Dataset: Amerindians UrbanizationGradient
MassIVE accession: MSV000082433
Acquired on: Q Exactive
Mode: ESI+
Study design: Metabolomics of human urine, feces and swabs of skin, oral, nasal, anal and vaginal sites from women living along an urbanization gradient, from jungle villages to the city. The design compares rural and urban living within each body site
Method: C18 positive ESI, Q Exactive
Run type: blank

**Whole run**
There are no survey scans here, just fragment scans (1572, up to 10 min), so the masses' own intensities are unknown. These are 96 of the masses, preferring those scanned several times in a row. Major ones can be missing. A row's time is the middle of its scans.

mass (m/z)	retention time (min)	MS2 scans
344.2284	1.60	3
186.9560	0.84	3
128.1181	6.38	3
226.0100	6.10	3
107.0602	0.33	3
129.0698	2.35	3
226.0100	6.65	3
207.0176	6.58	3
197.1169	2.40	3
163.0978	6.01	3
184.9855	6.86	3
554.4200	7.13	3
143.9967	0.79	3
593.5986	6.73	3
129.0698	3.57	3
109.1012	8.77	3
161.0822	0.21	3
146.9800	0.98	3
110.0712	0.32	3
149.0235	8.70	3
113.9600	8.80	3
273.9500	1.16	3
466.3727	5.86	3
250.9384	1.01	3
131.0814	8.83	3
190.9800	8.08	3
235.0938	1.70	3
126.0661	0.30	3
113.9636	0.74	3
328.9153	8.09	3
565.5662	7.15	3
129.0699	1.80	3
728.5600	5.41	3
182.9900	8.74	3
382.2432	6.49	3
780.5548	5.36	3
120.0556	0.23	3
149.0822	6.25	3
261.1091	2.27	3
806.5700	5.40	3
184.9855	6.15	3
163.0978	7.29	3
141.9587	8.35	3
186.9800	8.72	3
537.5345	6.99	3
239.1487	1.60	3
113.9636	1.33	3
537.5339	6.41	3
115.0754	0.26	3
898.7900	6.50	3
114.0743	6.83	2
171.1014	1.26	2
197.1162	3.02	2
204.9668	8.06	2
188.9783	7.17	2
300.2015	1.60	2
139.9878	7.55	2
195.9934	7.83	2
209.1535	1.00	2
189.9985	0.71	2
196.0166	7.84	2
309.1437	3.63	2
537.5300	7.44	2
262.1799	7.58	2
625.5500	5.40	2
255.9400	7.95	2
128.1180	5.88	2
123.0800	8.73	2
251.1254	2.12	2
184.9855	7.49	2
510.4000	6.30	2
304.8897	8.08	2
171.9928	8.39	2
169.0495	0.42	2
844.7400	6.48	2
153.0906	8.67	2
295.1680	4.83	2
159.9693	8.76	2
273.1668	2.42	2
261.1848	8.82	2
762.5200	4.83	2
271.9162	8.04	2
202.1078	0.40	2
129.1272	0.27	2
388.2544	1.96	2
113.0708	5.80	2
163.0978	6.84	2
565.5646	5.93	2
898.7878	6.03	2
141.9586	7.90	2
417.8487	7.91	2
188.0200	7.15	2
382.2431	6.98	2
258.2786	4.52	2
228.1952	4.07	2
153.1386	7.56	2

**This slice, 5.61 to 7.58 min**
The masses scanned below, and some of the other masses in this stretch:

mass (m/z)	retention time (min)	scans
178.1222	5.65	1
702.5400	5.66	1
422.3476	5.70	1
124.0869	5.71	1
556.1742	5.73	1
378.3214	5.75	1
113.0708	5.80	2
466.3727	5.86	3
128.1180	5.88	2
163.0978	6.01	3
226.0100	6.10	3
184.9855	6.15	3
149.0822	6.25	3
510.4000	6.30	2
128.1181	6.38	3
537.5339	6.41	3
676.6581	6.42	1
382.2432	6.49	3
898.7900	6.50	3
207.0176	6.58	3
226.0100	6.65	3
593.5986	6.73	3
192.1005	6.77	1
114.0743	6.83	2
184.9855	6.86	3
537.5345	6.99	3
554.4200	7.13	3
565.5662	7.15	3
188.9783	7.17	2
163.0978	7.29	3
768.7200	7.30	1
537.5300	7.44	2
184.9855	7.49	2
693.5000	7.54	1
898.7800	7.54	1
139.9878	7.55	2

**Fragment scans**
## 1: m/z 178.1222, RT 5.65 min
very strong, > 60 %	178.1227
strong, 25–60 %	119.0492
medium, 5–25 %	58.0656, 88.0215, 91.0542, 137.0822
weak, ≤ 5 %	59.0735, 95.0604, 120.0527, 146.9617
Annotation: The ion is C11H16NO+.
Annotated peaks: 178.1227: C11H16NO+ (precursor); 119.0492: C8H7O+ (C3H9N lost); 91.0542: C7H7+ (C4H9NO lost); 58.0656: C3H8N+ (C8H8O lost)
Ranked candidates for C11H16NO [M]+: trimethyl(phenacyl)azanium, C[N+](C)(C)CC(=O)c1ccccc1, p=0.45; (4-formylphenyl)methyl-trimethylazanium, C[N+](C)(C)Cc1ccc(C=O)cc1, p=0.07; trimethyl-(2-oxo-1-phenylethyl)azanium, C[N+](C)(C)C(C=O)c1ccccc1, p=0.04; none of these, p=0.44

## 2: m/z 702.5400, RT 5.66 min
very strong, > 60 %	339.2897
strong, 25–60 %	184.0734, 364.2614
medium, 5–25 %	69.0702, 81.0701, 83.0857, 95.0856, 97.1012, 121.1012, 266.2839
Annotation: The ion is C39H77NO7P+. Likely class: Glycerophospholipids.
Annotated peaks: 339.2897: C21H39O3+; 266.2839: C18H36N+; 184.0734: C5H15NO4P+; 121.1012: C9H13+; 97.1012: C7H13+; 95.0856: C7H11+; 83.0857: C6H11+; 81.0701: C6H9+; 69.0702: C5H9+

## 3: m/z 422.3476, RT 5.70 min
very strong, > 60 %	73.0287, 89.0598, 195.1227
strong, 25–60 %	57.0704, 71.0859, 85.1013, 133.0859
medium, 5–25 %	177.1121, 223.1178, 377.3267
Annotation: Ion C22H48NO6+, likely [M+NH4]+ of C22H44O6; structure open. Likely class: Carboxylic acids and derivatives.
Annotated peaks: 377.3267: C21H45O5+ (CH3NO lost); 223.1178: C9H19O6+ (C13H29N lost); 195.1227: C8H19O5+; 85.1013: C6H13+; 73.0287: C3H5O2+; 71.0859: C5H11+; 57.0704: C4H9+
Ranked candidates for C22H44O6 [M+NH4]+: CCCCCCCCCCCCCOCCOCCOCCOCCOC=O (in silico), p=0.20; none of these, p=0.80

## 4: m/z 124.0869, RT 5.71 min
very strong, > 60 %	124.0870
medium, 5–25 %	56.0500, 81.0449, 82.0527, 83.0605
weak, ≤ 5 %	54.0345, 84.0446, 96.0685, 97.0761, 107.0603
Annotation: The ion is C6H10N3+.
Annotated peaks: 124.0870: C6H10N3+ (precursor); 107.0603: C6H7N2+ (NH3 lost); 97.0761: C5H9N2+ (HCN lost); 83.0605: C4H7N2+ (C2H3N lost); 81.0449: C4H5N2+ (C2H5N lost); 56.0500: C3H6N+ (C3H4N2 lost); 54.0345: C3H4N+ (C3H6N2 lost)

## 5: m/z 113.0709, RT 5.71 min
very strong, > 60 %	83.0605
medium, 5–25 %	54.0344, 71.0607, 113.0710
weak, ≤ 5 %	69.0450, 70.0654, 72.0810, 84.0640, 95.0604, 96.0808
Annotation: The ion is C5H9N2O+.
Annotated peaks: 113.0710: C5H9N2O+ (precursor); 95.0604: C5H7N2+ (H2O lost); 83.0605: C4H7N2+ (CH2O lost); 71.0607: C3H7N2+ (C2H2O lost); 54.0344: C3H4N+ (C2H5NO lost)
Ranked candidates for C5H8N2O [M+H]+: 2H-pyrimidin-1-ylmethanol, OCN1C=CC=NC1, p=0.24; N#CCCN1COC1 (in silico), p=0.03; none of these, p=0.73

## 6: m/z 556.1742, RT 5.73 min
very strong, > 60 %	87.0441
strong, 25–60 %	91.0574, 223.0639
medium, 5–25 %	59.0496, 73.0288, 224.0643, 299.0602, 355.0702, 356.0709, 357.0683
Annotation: By mass alone: 87.0441 C4H7O2+, 73.0288 C3H5O2+, 59.0496 C3H7O+.

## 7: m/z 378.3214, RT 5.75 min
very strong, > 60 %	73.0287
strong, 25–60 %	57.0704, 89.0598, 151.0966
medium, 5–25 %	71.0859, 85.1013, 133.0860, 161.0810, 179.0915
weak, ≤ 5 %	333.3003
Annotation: Ion C20H44NO5+, likely [M+NH4]+ of C20H40O5; structure open.
Annotated peaks: 179.0915: C7H15O5+ (C13H29N lost); 161.0810: C7H13O4+; 151.0966: C6H15O4+; 85.1013: C6H13+; 73.0287: C3H5O2+; 71.0859: C5H11+; 57.0704: C4H9+
Ranked candidates for C20H40O5 [M+NH4]+: CCCCCCCCCCCCCOCCOCCOCCOC=O (in silico), p=0.17; none of these, p=0.83

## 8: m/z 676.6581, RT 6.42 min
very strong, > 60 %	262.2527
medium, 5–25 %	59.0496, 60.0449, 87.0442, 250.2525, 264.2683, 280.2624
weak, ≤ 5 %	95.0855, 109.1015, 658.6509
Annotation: A weak lead: Cer 44:2;O2, C44H85NO3, [M+H]+.
Annotated peaks: 280.2624: C18H34NO+; 264.2683: C18H34N+; 262.2527: C18H32N+; 250.2525: C17H32N+; 87.0442: C4H7O2+; 60.0449: C2H6NO+; 59.0496: C3H7O+

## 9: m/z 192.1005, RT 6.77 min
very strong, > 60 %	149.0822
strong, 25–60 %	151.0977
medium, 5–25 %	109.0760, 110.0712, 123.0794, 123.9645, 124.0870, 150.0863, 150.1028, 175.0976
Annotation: Ion formula probably C11H14NO2+. A better scan would help confirm this.

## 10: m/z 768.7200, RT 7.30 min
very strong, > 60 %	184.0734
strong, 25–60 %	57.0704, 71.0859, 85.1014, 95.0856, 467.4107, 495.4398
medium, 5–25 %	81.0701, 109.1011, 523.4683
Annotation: By mass alone: 109.1011 C8H13+, 95.0856 C7H11+, 85.1014 C6H13+, 81.0701 C6H9+, 71.0859 C5H11+, 57.0704 C4H9+.

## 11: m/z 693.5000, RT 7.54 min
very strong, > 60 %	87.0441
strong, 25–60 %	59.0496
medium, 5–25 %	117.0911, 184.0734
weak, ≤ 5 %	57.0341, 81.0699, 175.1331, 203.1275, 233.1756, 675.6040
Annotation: By mass alone: 87.0441 C4H7O2+, 59.0496 C3H7O+.

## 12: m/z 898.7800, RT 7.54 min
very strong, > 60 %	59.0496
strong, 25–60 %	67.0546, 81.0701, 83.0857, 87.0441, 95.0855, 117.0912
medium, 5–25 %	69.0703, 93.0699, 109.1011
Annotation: Ion formula probably C57H104NO6+.
Annotated peaks: 117.0912: C6H13O2+; 109.1011: C8H13+; 95.0855: C7H11+; 93.0699: C7H9+; 87.0441: C4H7O2+; 83.0857: C6H11+; 81.0701: C6H9+; 69.0703: C5H9+; 67.0546: C5H7+; 59.0496: C3H7O+

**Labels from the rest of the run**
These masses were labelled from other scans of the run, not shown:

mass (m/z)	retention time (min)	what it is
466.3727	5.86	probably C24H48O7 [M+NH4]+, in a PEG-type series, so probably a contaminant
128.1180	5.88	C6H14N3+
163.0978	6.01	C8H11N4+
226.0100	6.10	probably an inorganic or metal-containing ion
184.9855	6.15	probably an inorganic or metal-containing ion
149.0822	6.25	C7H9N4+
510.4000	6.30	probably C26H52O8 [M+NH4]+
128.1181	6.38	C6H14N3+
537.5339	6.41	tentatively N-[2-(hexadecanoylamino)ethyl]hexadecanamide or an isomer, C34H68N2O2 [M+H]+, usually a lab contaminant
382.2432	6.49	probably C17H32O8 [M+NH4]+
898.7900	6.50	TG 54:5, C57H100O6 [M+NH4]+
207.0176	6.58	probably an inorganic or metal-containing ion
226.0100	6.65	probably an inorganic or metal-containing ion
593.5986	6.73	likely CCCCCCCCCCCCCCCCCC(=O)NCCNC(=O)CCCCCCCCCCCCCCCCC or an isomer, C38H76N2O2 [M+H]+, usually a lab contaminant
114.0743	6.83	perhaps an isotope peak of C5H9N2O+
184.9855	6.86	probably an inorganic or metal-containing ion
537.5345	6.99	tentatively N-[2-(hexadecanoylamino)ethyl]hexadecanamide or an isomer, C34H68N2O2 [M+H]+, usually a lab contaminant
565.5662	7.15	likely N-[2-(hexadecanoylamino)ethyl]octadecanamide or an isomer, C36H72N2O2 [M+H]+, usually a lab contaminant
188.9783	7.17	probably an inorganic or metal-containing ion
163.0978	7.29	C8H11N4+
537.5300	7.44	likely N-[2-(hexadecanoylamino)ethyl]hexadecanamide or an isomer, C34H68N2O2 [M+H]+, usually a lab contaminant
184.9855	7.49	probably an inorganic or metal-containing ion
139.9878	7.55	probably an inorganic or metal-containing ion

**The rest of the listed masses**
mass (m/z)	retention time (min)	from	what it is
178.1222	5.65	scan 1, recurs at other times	C11H16NO+ (perhaps background, or a peak's tail)
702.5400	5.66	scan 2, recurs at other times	C39H77NO7P+ (perhaps background, or a peak's tail)
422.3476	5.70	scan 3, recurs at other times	probably C22H44O6 [M+NH4]+ (perhaps background, or a peak's tail)
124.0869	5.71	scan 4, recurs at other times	C6H10N3+ (perhaps background, or a peak's tail)
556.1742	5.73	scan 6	no label
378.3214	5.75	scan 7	probably C20H40O5 [M+NH4]+
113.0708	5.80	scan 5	C5H9N2O+
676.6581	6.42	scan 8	tentatively Cer 44:2;O2, C44H85NO3 [M+H]+
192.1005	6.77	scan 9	tentatively C11H14NO2+
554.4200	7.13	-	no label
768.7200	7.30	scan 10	no label
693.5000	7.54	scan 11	no label
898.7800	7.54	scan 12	tentatively C57H104NO6+